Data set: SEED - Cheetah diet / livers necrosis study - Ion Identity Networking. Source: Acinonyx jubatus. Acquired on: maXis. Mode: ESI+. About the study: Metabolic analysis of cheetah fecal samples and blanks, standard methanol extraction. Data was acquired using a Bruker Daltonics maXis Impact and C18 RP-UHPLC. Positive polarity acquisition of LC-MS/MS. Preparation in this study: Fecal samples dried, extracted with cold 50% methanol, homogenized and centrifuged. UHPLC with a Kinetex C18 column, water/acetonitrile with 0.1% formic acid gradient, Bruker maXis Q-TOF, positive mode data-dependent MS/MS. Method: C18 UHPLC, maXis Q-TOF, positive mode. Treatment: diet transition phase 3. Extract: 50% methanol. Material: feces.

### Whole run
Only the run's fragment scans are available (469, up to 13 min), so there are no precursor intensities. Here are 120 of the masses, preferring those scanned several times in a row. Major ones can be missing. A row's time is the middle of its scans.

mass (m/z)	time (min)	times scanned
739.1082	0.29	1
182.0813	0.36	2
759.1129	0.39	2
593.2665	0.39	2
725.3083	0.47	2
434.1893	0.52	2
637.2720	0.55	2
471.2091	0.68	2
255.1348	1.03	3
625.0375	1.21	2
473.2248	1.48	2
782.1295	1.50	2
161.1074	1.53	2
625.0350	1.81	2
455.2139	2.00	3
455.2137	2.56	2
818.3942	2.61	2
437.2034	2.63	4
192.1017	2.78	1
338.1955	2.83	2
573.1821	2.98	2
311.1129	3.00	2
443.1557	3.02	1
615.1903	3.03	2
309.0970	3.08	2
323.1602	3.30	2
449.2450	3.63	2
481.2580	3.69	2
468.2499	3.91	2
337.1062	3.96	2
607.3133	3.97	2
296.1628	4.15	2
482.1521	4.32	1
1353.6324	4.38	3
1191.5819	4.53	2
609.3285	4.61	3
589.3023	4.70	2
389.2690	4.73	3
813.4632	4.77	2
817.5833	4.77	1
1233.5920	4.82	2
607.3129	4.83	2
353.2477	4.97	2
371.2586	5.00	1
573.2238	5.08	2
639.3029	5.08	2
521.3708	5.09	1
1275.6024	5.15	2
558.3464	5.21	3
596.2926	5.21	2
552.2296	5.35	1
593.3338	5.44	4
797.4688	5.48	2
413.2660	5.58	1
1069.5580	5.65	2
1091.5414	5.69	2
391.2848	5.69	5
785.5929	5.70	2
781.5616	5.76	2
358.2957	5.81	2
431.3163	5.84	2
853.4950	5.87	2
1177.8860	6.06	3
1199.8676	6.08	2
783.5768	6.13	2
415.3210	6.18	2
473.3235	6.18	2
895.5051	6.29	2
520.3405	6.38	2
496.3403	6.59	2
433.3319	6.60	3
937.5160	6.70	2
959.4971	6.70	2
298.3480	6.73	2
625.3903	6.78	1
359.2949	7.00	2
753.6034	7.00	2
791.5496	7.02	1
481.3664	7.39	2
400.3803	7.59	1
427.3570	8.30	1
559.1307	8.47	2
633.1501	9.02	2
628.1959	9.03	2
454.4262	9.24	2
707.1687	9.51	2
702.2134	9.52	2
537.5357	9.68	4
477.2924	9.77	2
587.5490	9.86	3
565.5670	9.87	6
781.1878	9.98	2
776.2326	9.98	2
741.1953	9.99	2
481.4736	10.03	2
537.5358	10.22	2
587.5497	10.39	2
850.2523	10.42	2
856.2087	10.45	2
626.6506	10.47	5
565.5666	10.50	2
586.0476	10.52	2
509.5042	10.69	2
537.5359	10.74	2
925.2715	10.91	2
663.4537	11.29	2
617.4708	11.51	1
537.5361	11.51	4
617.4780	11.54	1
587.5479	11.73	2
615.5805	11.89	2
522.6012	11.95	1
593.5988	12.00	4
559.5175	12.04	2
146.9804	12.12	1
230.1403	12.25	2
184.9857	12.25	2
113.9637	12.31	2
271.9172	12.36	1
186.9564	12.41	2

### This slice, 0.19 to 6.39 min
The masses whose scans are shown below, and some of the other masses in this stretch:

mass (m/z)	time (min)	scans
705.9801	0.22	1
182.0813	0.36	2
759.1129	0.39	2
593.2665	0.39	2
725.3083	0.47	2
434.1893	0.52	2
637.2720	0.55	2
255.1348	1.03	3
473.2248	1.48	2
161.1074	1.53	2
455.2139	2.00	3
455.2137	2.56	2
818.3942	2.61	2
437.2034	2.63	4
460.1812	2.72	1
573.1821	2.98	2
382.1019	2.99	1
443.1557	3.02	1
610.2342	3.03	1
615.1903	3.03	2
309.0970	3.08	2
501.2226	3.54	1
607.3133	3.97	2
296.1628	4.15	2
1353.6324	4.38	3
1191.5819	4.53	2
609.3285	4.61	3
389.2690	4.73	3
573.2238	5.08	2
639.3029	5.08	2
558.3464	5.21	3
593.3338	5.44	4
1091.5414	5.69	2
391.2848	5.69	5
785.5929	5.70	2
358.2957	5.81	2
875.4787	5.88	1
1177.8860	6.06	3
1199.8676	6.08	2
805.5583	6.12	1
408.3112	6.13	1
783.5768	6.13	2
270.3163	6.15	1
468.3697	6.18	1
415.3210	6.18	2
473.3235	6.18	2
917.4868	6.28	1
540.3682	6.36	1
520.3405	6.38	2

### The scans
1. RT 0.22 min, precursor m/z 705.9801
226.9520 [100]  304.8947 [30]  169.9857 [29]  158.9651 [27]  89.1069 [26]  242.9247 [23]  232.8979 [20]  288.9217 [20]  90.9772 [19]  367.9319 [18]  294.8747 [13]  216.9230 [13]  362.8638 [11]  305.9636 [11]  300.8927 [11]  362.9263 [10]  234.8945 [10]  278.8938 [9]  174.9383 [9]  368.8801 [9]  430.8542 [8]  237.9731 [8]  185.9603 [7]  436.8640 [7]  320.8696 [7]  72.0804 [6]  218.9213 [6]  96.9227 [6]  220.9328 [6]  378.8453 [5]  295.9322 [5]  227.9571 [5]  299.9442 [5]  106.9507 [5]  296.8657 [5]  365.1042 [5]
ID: Small ions: 89.1069 C4H13N2+, 72.0804 C4H10N+. Formula: undetermined. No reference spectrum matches.

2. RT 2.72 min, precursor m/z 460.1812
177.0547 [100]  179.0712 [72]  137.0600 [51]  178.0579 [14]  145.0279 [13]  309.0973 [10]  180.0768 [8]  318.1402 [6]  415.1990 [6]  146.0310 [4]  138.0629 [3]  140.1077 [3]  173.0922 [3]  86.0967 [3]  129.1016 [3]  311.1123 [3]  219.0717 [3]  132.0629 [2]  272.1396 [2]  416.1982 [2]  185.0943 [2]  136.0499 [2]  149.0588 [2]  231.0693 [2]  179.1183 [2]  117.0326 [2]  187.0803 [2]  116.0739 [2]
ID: C20H30NO11+; most likely C20H26O11 as [M+NH4]+. No structure assigned. Confidence 0.77.
Annotated peaks: 318.1402 C10H24NO10+; 309.0973 C15H17O7+; 179.0712 C10H11O3+; 177.0547 C10H9O3+; 145.0279 C9H5O2+; 137.0600 C8H9O2+

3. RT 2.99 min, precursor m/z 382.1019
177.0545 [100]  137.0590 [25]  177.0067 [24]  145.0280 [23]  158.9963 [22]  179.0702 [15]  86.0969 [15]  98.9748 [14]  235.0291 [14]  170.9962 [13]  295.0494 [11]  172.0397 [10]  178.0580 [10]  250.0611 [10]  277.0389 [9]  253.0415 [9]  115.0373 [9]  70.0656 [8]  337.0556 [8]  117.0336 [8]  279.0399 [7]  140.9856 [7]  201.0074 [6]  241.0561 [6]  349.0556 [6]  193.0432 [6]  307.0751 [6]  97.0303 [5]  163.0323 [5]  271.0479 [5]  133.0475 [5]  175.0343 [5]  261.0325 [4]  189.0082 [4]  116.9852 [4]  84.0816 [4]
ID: Best ion formula, uncertain: C17H17N3NaO6+. This ion alone may not settle the call. Confidence 0.59.
Annotated peaks: 250.0611 C14H8N3O2+; 193.0432 C3H10N2NaO6+; 179.0702 C10H11O3+; 177.0545 C10H9O3+; 175.0343 C5H7N2O5+; 172.0397 C10H6NO2+; 163.0323 C2H8N2NaO5+; 145.0280 C9H5O2+; 137.0590 C8H9O2+; 117.0336 C8H5O+; 115.0373 C3H8NaO3+; 86.0969 C5H12N+; 84.0816 C5H10N+; 70.0656 C4H8N+

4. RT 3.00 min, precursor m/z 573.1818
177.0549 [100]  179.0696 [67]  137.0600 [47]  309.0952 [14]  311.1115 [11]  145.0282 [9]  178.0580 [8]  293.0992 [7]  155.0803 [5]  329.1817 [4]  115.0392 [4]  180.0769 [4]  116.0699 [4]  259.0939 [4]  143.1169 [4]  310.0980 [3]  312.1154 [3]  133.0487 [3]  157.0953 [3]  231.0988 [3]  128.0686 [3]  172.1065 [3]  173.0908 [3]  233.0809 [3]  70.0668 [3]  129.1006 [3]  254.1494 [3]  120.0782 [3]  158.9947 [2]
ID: Best ion formula, uncertain: C25H33O15+. Confidence 0.77.
Annotated peaks: 179.0696 C10H11O3+; 177.0549 C10H9O3+; 145.0282 C9H5O2+; 137.0600 C8H9O2+; 115.0392 C5H7O3+

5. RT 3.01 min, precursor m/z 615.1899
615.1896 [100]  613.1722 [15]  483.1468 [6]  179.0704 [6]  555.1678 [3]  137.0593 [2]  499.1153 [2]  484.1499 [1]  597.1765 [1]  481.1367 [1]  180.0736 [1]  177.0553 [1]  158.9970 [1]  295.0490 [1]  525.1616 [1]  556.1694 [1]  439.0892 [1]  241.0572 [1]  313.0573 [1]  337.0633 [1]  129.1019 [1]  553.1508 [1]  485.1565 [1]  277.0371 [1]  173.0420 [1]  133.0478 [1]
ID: Best ion formula, uncertain: C25H36NaO16+. Confidence 0.72.
Annotated peaks: 615.1896 precursor; 555.1678 C23H32NaO14+ (loss of C2H4O2); 525.1616 C24H29O13+; 483.1468 C20H28NaO12+; 179.0704 C10H11O3+; 177.0553 C10H9O3+; 137.0593 C8H9O2+

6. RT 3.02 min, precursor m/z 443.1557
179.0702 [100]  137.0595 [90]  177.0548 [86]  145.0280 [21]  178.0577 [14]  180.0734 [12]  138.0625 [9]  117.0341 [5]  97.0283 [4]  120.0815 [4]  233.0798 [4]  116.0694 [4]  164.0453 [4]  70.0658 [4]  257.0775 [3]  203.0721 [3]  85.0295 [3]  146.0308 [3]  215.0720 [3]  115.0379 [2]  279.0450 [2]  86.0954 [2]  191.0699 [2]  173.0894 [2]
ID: Best ion formula, uncertain: C20H27O11+. Confidence 0.52.
Annotated peaks: 179.0702 C10H11O3+; 177.0548 C10H9O3+; 145.0280 C9H5O2+; 137.0595 C8H9O2+; 117.0341 C8H5O+; 97.0283 C5H5O2+

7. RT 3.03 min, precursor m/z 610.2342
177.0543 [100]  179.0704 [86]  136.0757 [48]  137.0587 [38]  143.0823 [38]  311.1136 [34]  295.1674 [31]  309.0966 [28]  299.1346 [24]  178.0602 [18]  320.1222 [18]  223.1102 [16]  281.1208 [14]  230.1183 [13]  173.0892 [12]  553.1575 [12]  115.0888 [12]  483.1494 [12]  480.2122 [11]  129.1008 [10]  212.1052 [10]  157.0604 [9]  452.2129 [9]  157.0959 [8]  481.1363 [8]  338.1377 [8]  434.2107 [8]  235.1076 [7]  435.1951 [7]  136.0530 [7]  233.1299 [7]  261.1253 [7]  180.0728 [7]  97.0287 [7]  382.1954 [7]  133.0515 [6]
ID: Best ion formula, uncertain: C25H40NO16+. Confidence 0.54.
Annotated peaks: 483.1494 C22H27O12+; 481.1363 C22H25O12+; 452.2129 C19H34NO11+; 311.1136 C15H19O7+; 309.0966 C15H17O7+; 299.1346 C11H23O9+; 281.1208 C21H15N+•; 230.1183 C14H16NO2+; 212.1052 C11H16O4+•; 179.0704 C10H11O3+; 177.0543 C10H9O3+; 97.0287 C5H5O2+

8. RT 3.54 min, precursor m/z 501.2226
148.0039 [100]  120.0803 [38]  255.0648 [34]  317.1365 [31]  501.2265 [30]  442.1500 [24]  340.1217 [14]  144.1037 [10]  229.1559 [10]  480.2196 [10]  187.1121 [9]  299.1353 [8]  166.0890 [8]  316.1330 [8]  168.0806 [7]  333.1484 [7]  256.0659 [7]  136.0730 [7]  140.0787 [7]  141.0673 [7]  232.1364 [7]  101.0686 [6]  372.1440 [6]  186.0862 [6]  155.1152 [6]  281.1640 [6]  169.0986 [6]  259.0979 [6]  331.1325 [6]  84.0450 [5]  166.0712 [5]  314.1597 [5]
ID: Losses from the precursor: C3H9N to 442.1500. Small ions: 120.0803 C8H10N+, 84.0450 C4H6NO+. Formula: undetermined. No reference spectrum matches.

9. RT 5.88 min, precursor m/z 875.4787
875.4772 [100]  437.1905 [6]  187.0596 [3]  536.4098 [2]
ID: Best ion formula, uncertain: C45H72NaO15+. A better scan would help confirm this. Confidence 0.77.
Annotated peaks: 875.4772 precursor; 437.1905 C33H25O+; 187.0596 C8H11O5+

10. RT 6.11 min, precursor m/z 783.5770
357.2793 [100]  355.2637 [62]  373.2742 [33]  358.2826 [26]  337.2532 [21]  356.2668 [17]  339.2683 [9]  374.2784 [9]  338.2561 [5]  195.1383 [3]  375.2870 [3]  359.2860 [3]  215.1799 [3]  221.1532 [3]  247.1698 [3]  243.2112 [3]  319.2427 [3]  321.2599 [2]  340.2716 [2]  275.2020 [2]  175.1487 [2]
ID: Tentatively CC(CCC(=O)O)C1CCC2C3C(O)CC4CC(OC(=O)CCC(C)C5CCC6C7C(O)CC8CC(O)CCC8(C)C7CC(O)C56C)CCC4(C)C3CCC12C or a related isomer (C48H78O8, [M+H]+). Confidence 0.52.
Annotated peaks: 373.2742 C24H37O3+; 357.2793 C24H37O2+; 355.2637 C24H35O2+; 339.2683 C24H35O+; 337.2532 C24H33O+
Candidates for C48H78O8 [M+H]+, with the chance of each: 38% CC(CCC(=O)O)C1CCC2C3C(O)CC4CC(OC(=O)CCC(C)C5CCC6C7C(O)CC8CC(O)CCC8(C)C7CC(O)C56C)CCC4(C)C3CCC12C; 10% CC(CCC(=O)OC1CCC2(C)C(C1)CC(O)C1C2CC(O)C2(C)C(C(C)CCC(=O)O)CCC12)C1CCC2C3CCC4CC(O)CCC4(C)C3CC(O)C12C; 7% CC(CCC(=O)OC1CCC2(C)C(C1)CC(O)C1C2CC(O)C2(C)C(C(C)CCC(=O)O)CCC12)C1CCC2C3C(O)CC4CC(O)CCC4(C)C3CCC12C; 45% other

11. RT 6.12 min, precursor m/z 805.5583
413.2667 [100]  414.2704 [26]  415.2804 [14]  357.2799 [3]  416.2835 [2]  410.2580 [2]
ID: Elutes with scan 10, and together they fit one molecule, C48H78O8, as [M+H]+ there and [M+Na]+ here. Tentatively CC(CCC(=O)O)C1CCC2C3C(O)CC4CC(OC(=O)CCC(C)C5CCC6C7C(O)CC8CC(O)CCC8(C)C7CC(O)C56C)CCC4(C)C3CCC12C or a related isomer (C48H78O8, [M+Na]+). This ion alone may not settle the call. Confidence 0.51.
Annotated peaks: 413.2667 C24H38NaO4+

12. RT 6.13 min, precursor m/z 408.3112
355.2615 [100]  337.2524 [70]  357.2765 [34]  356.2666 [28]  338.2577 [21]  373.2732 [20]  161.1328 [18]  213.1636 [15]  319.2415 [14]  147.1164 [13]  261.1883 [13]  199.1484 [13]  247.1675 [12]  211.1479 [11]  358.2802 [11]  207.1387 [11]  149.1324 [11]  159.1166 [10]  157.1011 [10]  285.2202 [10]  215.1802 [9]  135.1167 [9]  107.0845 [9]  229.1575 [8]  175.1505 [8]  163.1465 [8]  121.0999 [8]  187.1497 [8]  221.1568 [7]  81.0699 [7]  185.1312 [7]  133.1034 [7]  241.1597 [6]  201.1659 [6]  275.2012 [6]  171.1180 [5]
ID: The ion is C24H42NO4+.

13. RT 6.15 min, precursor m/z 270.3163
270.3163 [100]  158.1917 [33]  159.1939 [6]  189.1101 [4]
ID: The ion is C18H40N+. A better scan would help confirm this.

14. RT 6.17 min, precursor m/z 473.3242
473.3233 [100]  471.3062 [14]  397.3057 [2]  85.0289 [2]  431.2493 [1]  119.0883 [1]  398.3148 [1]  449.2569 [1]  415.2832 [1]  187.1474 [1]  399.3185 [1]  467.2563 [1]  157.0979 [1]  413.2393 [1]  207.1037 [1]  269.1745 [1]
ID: The ion is C27H46NaO5+. A better scan would help confirm this.

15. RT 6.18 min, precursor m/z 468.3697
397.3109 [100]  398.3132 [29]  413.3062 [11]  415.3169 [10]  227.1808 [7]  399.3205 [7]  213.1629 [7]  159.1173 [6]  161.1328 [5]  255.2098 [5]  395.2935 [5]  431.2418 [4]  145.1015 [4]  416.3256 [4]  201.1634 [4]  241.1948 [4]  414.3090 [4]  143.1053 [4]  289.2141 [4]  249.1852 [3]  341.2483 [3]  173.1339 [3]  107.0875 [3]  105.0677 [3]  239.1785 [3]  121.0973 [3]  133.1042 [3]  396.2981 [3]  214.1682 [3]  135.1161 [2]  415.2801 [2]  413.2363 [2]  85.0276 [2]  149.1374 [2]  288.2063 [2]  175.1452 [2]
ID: [M+NH4]+ of C27H46O5; probably trihydroxycholestanoic acid, CC(CCCC(C)C1CCC2C3C(O)CC4CC(O)CCC4(C)C3CC(O)C12C)C(=O)O or a near isomer. Confidence 0.76. Likely class: Steroids and steroid derivatives. A better scan would help confirm this.
Annotated peaks: 397.3109 C27H41O2+; 161.1328 C12H17+; 159.1173 C12H15+; 145.1015 C11H13+
Candidates for C27H46O5 [M+NH4]+, with the chance of each: 10% trihydroxycholestanoic acid, CC(CCCC(C)C1CCC2C3C(O)CC4CC(O)CCC4(C)C3CC(O)C12C)C(=O)O; 6% CCCC1C(O)C2C(CC(O)C3(C)C(C(C)CCC(=O)O)CCC23)C2(C)CCC(O)CC12; 5% 1beta,3alpha,7alpha-trihydroxy-5beta-cholestan-26-oic acid, CC(CCCC(C)C1CCC2C3C(O)CC4CC(O)CC(O)C4(C)C3CCC12C)C(=O)O; 4% CC(CCCC(C)C1CC(O)C2C3C(O)CC4CC(O)CCC4(C)C3CCC12C)C(=O)O; 75% other

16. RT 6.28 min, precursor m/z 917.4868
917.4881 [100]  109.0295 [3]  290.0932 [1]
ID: Best ion formula, uncertain: C47H74NaO16+. A better scan would help confirm this. Confidence 0.82.
Annotated peaks: 917.4881 precursor; 290.0932 C19H14O3+•; 109.0295 C6H5O2+

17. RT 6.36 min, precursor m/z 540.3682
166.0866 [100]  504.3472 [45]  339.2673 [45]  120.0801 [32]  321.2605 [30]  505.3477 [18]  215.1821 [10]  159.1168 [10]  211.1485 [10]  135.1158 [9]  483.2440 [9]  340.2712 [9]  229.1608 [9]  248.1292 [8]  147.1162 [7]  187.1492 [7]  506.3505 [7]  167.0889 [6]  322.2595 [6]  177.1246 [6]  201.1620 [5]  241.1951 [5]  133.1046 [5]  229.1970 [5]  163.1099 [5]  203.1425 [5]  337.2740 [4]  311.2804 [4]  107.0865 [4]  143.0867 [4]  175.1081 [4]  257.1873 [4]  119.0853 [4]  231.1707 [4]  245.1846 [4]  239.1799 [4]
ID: [M+H]+ of C33H49NO5, probably Phe-DCA, CC(CCC(=O)NC(Cc1ccccc1)C(=O)O)C1CCC2C3CCC4CC(O)CCC4(C)C3CC(O)C12C. Confidence 0.72. Likely class: Steroids and steroid derivatives.
Annotated peaks: 504.3472 C33H46NO3+ (loss of 2 H2O); 339.2673 C24H35O+; 337.2740 C21H37O3+; 322.2595 C16H36NO5+; 248.1292 C14H18NO3+ from *C(C)CCC(=O)NC(Cc1ccccc1)C(=O)O; 241.1951 C18H25+; 211.1485 C16H19+; 203.1425 C14H19O+; 187.1492 C14H19+; 166.0866 C9H12NO2+ from *NC(Cc1ccccc1)C(=O)O; 159.1168 C12H15+; 147.1162 C11H15+; 143.0867 C11H11+; 120.0801 C8H10N+ phenylalanine immonium; 107.0865 C8H11+
Candidates for C33H49NO5 [M+H]+, with the chance of each: 72% Phe-DCA, CC(CCC(=O)NC(Cc1ccccc1)C(=O)O)C1CCC2C3CCC4CC(O)CCC4(C)C3CC(O)C12C; 4% Phenylalanine conjugated chenodeoxycholic acid, CC(CCC(=O)NC(Cc1ccccc1)C(=O)O)C1CCC2C3C(O)CC4CC(O)CCC4(C)C3CCC12C; 24% other

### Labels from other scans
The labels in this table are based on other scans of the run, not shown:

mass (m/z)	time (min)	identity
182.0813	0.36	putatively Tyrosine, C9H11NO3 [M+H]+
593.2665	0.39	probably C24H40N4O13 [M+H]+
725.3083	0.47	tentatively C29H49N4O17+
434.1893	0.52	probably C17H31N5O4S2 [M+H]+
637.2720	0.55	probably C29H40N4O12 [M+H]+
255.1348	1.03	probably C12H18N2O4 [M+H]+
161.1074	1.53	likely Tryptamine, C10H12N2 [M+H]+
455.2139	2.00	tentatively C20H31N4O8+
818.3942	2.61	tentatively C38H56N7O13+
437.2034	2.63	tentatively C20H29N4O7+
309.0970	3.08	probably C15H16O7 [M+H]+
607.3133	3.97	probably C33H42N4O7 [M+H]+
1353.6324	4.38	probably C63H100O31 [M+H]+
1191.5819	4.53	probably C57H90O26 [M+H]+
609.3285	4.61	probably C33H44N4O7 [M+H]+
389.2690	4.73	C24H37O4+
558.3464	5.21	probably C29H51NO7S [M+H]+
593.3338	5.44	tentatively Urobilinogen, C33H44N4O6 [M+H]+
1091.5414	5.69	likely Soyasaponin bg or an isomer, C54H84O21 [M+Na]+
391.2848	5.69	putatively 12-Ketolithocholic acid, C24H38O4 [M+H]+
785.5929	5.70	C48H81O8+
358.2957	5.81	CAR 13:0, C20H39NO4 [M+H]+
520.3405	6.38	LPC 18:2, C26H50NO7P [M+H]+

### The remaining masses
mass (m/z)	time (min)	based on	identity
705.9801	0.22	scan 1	unassigned
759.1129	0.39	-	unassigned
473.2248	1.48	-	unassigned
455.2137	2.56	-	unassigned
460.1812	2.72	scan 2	probably C20H26O11 [M+NH4]+
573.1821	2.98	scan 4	tentatively C25H33O15+
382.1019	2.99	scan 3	tentatively C17H17N3NaO6+
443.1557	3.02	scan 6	tentatively C20H27O11+
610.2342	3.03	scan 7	tentatively C25H40NO16+
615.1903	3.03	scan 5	tentatively C25H36NaO16+
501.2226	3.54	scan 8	unassigned
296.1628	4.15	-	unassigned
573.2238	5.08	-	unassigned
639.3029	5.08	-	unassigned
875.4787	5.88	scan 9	tentatively C45H72NaO15+
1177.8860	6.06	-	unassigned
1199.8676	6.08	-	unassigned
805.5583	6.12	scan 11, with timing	probably [M+Na]+ of the molecule that gives 783.5768 (C48H78O8)
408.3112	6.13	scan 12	probably C24H42NO4+
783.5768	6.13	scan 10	tentatively CC(CCC(=O)O)C1CCC2C3C(O)CC4CC(OC(=O)CCC(C)C5CCC6C7C(O)CC8CC(O)CCC8(C)C7CC(O)C56C)CCC4(C)C3CCC12C or an isomer, C48H78O8 [M+H]+
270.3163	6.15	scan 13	probably C18H40N+
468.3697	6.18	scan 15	likely trihydroxycholestanoic acid or an isomer, C27H46O5 [M+NH4]+
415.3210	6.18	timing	probably [M+H-2H2O]+ of the molecule that gives 468.3697 (likely trihydroxycholestanoic acid or an isomer)
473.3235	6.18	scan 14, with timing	probably [M+Na]+ of the molecule that gives 468.3697 (likely trihydroxycholestanoic acid or an isomer)
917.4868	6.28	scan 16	tentatively C47H74NaO16+
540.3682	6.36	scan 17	likely Phe-DCA, C33H49NO5 [M+H]+

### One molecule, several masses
- At 6.13 min, 2 masses probably come from one molecule, tentatively CC(CCC(=O)O)C1CCC2C3C(O)CC4CC(OC(=O)CCC(C)C5CCC6C7C(O)CC8CC(O)CCC8(C)C7CC(O)C56C)CCC4(C)C3CCC12C or an isomer (C48H78O8): 783.5768 [M+H]+ and 805.5583 [M+Na]+.
- At 6.18 min, 3 masses probably come from one molecule, likely trihydroxycholestanoic acid or an isomer (C27H46O5): 468.3697 [M+NH4]+, 473.3235 [M+Na]+ and 415.3210 [M+H-2H2O]+.